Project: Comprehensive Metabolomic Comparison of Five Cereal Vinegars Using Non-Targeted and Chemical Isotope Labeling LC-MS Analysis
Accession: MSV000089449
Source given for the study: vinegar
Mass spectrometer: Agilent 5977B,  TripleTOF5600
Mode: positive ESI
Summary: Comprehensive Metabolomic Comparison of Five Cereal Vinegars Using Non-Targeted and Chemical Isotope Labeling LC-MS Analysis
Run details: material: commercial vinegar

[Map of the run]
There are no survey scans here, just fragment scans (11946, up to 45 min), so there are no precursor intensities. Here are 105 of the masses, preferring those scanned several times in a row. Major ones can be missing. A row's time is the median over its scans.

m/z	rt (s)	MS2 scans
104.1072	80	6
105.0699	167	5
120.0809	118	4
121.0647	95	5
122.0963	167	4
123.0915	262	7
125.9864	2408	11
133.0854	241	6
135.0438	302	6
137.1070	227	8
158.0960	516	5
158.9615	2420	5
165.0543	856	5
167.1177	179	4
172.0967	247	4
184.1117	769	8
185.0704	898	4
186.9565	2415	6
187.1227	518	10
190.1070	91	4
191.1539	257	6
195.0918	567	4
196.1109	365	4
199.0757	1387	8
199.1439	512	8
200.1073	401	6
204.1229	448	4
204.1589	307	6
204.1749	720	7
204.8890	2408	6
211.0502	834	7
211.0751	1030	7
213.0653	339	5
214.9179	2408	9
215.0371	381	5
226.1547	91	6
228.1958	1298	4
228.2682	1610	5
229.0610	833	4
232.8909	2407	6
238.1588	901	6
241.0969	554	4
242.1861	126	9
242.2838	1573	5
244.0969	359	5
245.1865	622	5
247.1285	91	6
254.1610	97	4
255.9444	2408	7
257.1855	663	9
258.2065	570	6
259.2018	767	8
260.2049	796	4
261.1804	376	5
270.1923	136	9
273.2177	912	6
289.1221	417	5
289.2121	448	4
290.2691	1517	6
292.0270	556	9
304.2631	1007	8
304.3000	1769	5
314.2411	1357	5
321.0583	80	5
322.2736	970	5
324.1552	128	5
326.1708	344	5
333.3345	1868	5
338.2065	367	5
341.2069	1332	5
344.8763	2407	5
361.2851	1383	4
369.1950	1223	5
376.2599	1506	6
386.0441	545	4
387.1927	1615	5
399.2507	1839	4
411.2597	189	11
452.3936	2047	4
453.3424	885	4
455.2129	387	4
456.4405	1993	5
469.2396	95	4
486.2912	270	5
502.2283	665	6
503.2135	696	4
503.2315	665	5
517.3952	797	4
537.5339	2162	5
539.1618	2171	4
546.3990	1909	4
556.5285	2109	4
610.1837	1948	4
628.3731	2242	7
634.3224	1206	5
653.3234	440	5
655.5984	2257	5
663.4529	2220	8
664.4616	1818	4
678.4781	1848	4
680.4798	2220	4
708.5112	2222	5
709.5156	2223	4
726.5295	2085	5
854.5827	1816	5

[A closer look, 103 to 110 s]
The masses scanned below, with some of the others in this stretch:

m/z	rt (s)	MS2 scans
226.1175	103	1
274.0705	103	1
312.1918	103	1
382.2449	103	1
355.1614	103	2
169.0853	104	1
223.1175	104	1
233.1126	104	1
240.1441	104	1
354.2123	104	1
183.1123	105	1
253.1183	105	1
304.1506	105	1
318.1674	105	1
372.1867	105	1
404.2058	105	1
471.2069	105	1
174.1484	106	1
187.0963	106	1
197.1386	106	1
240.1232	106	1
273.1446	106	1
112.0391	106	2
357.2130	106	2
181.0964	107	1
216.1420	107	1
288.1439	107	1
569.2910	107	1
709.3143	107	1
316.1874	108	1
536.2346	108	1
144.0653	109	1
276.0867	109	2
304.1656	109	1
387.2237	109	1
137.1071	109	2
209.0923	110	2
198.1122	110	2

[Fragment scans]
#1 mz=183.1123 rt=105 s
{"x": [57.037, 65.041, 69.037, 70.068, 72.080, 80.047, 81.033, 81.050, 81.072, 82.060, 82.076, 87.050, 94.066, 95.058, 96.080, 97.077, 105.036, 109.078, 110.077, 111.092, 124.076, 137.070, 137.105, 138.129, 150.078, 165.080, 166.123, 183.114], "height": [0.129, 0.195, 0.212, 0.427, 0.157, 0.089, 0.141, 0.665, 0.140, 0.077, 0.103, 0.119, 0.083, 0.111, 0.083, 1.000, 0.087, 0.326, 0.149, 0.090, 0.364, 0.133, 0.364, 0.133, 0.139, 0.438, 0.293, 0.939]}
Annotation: C9H15N2O2+; most likely C9H14N2O2 as [M+H]+. No structure assigned.

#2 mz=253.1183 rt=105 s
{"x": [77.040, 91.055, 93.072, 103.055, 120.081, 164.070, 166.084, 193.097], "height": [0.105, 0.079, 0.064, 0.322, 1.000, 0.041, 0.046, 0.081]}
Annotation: Tentative composition C12H17N2O4+. Estimated probability 0.87. Class: Carboxylic acids and derivatives.
Fragment ions:
- 193.097: C10H13N2O2+ (C2H4O2 lost)
- 164.070: C9H10NO2+ (C3H7NO2 lost)
- 120.081: C8H10N+
- 103.055: C8H7+
- 91.055: C7H7+
- 77.040: C6H5+

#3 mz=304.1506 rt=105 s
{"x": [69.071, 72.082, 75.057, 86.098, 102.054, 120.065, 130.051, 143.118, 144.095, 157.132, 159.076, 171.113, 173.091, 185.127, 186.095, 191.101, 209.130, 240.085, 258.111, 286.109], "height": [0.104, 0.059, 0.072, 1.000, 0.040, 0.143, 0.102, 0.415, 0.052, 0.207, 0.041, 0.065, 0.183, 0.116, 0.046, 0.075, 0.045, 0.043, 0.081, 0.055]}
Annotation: Tentative composition C12H22N3O6+. This scan alone may not settle the call.

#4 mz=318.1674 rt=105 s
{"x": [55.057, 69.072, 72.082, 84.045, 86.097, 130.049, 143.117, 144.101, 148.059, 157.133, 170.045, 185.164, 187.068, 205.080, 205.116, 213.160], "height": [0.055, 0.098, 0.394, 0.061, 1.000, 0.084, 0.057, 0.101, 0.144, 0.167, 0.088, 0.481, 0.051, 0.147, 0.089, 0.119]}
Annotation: Tentative composition C13H24N3O6+. This scan alone may not settle the call. Estimated probability 0.70.
Fragment ions:
- 213.160: C11H21N2O2+
- 185.164: C10H21N2O+
- 170.045: C7H8NO4+
- 157.133: C8H17N2O+
- 144.101: C7H14NO2+
- 130.049: C5H8NO3+
- 86.097: C5H12N+
- 84.045: C4H6NO+
- 72.082: C4H10N+

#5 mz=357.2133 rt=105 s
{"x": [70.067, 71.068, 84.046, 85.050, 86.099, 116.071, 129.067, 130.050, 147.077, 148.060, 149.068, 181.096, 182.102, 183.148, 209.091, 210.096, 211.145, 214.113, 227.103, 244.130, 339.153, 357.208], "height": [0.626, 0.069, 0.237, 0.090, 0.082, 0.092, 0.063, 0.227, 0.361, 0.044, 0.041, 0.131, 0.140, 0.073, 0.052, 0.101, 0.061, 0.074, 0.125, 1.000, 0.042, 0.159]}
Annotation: C16H29N4O5+; most likely C16H28N4O5 as [M+H]+. No structure assigned. Estimated probability 0.94.
Structure candidates for C16H28N4O5 [M+H]+, most likely first:
- Leu-Pro-Gln, CC(C)CC(N)C(=O)N1CCCC1C(=O)NC(CCC(N)=O)C(=O)O, p=0.24
- Ile-Pro-Gln, CCC(C)C(N)C(=O)N1CCCC1C(=O)NC(CCC(N)=O)C(=O)O, p=0.15
- other, p=0.61
Fragment ions:
- 244.130: C10H18N3O4+
- 227.103: C10H15N2O4+
- 211.145: C11H19N2O2+
- 183.148: C10H19N2O+
- 182.102: C6H16NO5+
- 147.077: C5H11N2O3+
- 130.050: C5H8NO3+
- 129.067: C5H9N2O2+
- 116.071: C5H10NO2+

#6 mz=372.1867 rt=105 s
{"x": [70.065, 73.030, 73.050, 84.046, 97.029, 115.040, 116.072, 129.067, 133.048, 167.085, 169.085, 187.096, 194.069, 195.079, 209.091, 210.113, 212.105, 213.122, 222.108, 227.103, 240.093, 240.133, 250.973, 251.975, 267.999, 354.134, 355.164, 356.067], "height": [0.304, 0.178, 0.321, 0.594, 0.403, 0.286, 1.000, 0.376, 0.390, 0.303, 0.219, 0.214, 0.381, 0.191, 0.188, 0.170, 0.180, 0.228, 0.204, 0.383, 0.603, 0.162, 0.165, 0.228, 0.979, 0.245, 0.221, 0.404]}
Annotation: Tentative composition C15H26N5O6+. Estimated probability 0.57.
Structure candidates for C15H25N5O6 [M+H]+, most likely first:
- Gln-Gln-Pro, NC(=O)CCC(N)C(=O)NC(CCC(N)=O)C(=O)N1CCCC1C(=O)O, p=0.20
- Gln-Pro-Gln, NC(=O)CCC(N)C(=O)N1CCCC1C(=O)NC(CCC(N)=O)C(=O)O, p=0.04
- NC(=O)CCC(N)C(=O)NC(=O)CCC(N)C(=O)N1CCCC1C(=O)O (in silico), p=0.03
- other, p=0.73
Fragment ions:
- 355.164: C15H23N4O6+ (NH3 lost)
- 240.093: C5H14N5O6+
- 227.103: C10H15N2O4+
- 222.108: C7H16N3O5+
- 210.113: C11H16NO3+
- 195.079: C12H9N3+•
- 194.069: C9H10N2O3+•
- 187.096: C9H15O4+
- 169.085: C7H11N3O2+•
- 129.067: C5H9N2O2+
- 116.072: C5H10NO2+
- 115.040: C5H7O3+
- 97.029: C5H5O2+
- 70.065: C4H8N+

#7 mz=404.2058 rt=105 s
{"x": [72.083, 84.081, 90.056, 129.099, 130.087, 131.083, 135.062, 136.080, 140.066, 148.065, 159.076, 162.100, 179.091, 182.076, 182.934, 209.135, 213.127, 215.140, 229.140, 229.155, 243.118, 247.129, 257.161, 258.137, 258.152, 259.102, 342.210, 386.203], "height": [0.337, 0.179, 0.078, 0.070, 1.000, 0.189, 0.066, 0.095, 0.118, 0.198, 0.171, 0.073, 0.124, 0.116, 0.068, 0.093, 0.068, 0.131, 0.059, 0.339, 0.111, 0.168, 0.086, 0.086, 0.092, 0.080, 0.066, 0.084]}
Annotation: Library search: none. No confident formula. By mass alone: 130.087 C6H12NO2+, 90.056 C3H8NO2+, 84.081 C5H10N+.

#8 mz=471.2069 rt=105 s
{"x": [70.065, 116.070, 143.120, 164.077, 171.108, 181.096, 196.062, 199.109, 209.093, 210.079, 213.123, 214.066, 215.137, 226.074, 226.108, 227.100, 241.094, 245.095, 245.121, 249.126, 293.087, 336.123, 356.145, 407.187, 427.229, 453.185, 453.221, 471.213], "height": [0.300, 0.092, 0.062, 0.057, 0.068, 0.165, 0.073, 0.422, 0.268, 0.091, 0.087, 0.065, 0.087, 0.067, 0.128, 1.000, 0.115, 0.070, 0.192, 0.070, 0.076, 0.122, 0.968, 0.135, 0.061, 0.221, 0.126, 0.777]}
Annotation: C20H31N4O9+; most likely C20H30N4O9 as [M+H]+. No structure assigned. Estimated probability 0.90. Class: Polypeptides. This scan alone may not settle the call.
Fragment ions:
- 471.213: precursor
- 356.145: C15H22N3O7+
- 245.121: C18H15N+•
- 227.100: C5H15N4O6+
- 226.108: C11H16NO4+
- 213.123: C10H17N2O3+
- 209.093: C10H13N2O3+
- 199.109: C9H15N2O3+
- 196.062: C9H10NO4+
- 181.096: C9H13N2O2+
- 70.065: C4H8N+

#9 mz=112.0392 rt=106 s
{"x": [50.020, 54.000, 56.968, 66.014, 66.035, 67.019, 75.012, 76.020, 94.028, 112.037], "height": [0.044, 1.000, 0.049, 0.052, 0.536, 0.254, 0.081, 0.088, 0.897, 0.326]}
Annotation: C5H6NO2+; most likely C5H5NO2 as [M+H]+. No structure assigned. Estimated probability 0.99.
Fragment ions:
- 94.028: C5H4NO+ (H2O lost)
- 67.019: C4H3O+ (CH3NO lost)
- 66.035: C4H4N+ (CH2O2 lost)

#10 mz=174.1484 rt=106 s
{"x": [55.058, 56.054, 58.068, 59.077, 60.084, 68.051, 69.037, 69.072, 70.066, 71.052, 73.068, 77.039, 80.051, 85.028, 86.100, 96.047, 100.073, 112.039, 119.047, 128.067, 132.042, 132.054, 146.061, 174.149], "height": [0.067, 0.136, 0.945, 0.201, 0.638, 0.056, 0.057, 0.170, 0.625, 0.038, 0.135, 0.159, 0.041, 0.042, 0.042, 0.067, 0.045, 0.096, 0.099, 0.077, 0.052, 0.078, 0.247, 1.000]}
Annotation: The ion is C9H20NO2+. This scan alone may not settle the call. Much of the strong signal is not assigned to this ion.

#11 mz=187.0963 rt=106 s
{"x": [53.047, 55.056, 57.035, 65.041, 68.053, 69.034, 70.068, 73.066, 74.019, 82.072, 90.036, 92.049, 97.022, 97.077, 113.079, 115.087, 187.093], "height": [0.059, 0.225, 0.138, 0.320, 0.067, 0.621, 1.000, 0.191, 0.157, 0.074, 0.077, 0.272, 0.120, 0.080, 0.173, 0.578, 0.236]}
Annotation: Tentative composition C9H15O4+. Another ion of the same compound would help confirm this. Much of the strong signal is not assigned to this ion.

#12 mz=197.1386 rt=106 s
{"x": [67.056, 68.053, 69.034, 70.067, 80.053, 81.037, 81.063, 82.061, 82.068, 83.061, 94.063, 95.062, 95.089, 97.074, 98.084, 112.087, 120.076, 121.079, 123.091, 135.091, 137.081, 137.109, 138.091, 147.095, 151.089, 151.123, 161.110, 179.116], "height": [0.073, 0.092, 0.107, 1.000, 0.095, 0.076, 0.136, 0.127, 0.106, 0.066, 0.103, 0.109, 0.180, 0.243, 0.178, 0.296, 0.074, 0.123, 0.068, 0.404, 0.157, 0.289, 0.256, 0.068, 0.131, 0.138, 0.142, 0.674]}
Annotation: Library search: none. No confident formula. By mass alone: 151.123 C9H15N2+.

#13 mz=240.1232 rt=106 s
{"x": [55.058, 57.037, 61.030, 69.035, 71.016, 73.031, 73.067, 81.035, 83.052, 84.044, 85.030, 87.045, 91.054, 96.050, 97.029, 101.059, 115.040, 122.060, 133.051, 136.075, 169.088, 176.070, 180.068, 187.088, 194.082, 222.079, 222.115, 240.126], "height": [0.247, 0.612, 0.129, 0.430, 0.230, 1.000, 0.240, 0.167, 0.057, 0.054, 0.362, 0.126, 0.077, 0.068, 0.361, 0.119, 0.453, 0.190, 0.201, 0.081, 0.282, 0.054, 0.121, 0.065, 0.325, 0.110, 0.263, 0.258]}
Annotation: Tentative composition C12H18NO4+. This spectrum alone may not be enough to confirm it. Much of the strong signal is not assigned to this ion.

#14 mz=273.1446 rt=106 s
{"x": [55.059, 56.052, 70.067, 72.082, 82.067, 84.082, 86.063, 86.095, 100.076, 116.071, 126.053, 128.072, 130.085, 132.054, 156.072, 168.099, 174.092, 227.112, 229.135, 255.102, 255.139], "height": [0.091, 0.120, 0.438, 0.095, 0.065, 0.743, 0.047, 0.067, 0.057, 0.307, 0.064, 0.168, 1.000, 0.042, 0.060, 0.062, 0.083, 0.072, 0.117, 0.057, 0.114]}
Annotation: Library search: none. No confident formula. Mass differences fit C8H13NO5 to 70.067. By mass alone: 128.072 C6H10NO2+, 116.071 C5H10NO2+, 84.082 C5H10N+, 72.082 C4H10N+.

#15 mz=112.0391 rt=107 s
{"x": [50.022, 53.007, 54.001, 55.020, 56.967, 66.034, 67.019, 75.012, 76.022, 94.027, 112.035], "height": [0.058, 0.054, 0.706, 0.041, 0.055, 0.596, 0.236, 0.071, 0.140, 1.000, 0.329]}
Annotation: Tentative composition C5H6NO2+. May be an in-source fragment.

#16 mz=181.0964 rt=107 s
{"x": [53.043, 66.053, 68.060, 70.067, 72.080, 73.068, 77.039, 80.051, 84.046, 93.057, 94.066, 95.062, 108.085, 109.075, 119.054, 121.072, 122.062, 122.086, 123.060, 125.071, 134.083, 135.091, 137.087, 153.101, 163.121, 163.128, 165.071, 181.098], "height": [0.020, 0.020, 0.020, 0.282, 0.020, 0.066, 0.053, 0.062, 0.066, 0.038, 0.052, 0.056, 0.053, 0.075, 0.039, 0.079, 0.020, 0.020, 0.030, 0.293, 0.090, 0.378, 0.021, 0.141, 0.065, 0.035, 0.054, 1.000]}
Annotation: The ion is C9H13N2O2+. This scan alone may not settle the call.

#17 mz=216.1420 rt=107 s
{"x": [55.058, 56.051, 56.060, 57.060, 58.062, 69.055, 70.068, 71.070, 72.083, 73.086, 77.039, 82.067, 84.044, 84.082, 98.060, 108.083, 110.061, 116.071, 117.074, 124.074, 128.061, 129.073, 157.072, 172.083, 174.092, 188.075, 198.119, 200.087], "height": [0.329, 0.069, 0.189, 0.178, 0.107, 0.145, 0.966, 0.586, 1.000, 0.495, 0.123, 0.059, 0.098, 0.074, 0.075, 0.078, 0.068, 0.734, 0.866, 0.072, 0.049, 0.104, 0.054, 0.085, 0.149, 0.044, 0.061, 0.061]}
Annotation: The ion is C10H19N2O3+. What was isolated is the M+1 isotope of that ion.

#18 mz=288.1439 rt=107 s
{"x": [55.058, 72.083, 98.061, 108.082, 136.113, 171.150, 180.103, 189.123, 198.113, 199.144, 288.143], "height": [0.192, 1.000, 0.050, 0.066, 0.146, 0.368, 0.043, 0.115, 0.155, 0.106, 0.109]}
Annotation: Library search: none. No confident formula. By mass alone: 136.113 C9H14N+, 108.082 C7H10N+.

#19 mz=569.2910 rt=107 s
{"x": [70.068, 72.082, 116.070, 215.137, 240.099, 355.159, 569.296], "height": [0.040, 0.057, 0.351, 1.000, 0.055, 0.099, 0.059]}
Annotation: C25H41N6O9+; most likely C25H40N6O9 as [M+H]+. No structure assigned. Estimated probability 0.95.
Fragment ions:
- 569.296: precursor
- 355.159: C10H23N6O8+
- 240.099: C10H14N3O4+
- 116.070: C5H10NO2+
- 72.082: C4H10N+

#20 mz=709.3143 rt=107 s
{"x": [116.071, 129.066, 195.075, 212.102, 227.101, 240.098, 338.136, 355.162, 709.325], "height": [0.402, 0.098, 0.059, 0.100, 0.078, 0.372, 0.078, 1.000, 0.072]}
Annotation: Tentative composition C30H45N8O12+. Another ion of the same compound would help confirm this. Estimated probability 0.64.
Fragment ions:
- 709.325: precursor
- 240.098: C10H14N3O4+
- 129.066: C5H9N2O2+
- 116.071: C5H10NO2+

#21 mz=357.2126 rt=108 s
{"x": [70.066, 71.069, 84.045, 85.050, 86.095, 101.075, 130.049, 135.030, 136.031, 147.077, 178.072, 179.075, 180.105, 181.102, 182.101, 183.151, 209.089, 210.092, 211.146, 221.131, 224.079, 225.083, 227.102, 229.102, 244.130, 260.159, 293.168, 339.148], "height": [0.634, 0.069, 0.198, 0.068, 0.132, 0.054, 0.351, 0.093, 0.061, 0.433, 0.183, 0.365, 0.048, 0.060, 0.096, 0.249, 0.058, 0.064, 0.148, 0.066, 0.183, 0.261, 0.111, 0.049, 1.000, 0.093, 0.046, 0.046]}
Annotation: C16H29N4O5+; most likely C16H28N4O5 as [M+H]+. No structure assigned. Estimated probability 0.81.
Structure candidates for C16H28N4O5 [M+H]+, most likely first:
- Ile-Pro-Gln, CCC(C)C(N)C(=O)N1CCCC1C(=O)NC(CCC(N)=O)C(=O)O, p=0.19
- Leu-Pro-Gln, CC(C)CC(N)C(=O)N1CCCC1C(=O)NC(CCC(N)=O)C(=O)O, p=0.10
- Pro-Ile-Gln, CCC(C)C(NC(=O)C1CCCN1)C(=O)NC(CCC(N)=O)C(=O)O, p=0.04
- other, p=0.67
Fragment ions:
- 244.130: C10H18N3O4+
- 227.102: C10H15N2O4+
- 224.079: C10H12N2O4+•
- 221.131: C12H17N2O2+
- 211.146: C11H19N2O2+
- 210.092: C14H12NO+
- 209.089: C5H13N4O5+
- 181.102: C14H13+
- 179.075: C13H9N+•
- 178.072: C6H12NO5+
- 147.077: C5H11N2O3+
- 130.049: C5H8NO3+
- 84.045: C4H6NO+
- 70.066: C4H8N+

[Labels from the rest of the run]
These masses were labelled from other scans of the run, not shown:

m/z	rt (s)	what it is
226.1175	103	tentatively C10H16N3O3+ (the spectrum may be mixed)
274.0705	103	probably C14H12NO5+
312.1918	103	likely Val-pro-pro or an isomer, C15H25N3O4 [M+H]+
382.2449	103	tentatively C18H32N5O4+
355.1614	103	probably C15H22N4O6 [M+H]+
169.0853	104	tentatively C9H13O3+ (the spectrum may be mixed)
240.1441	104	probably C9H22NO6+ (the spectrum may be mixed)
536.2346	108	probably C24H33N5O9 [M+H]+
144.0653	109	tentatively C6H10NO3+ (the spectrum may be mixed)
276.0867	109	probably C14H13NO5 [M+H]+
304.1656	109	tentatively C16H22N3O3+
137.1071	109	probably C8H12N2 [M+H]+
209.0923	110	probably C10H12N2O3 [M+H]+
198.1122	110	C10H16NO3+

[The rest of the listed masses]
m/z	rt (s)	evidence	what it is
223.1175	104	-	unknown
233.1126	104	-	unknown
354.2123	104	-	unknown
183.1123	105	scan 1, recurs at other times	probably C9H14N2O2 [M+H]+ (perhaps background, or a peak's tail)
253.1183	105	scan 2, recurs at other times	tentatively C12H17N2O4+ (perhaps background, or a peak's tail)
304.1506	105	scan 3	tentatively C12H22N3O6+
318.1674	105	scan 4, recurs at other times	tentatively C13H24N3O6+ (perhaps background, or a peak's tail)
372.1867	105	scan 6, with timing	probably [M+NH4]+ of the molecule that gives 355.1614 (C15H22N4O6)
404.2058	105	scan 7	unknown
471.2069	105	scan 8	probably C20H30N4O9 [M+H]+
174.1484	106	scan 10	probably C9H20NO2+ (the spectrum may be mixed)
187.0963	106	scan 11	tentatively C9H15O4+ (the spectrum may be mixed)
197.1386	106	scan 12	unknown
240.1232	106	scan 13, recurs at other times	tentatively C12H18NO4+ (the spectrum may be mixed) (perhaps background, or a peak's tail)
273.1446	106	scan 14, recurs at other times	unknown (perhaps background, or a peak's tail)
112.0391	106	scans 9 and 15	probably C5H5NO2 [M+H]+
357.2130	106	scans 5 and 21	probably C16H28N4O5 [M+H]+
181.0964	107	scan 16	probably C9H13N2O2+
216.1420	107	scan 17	perhaps an isotope peak of C10H19N2O3+
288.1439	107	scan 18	unknown
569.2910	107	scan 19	probably C25H40N6O9 [M+H]+
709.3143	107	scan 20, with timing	probably [2M+H]+ of the molecule that gives 355.1614 (C15H22N4O6)
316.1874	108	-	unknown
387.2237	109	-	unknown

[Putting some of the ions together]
- At 103 s, 3 masses probably come from one molecule, C15H22N4O6: 355.1614 [M+H]+, 372.1867 [M+NH4]+ and 709.3143 [2M+H]+.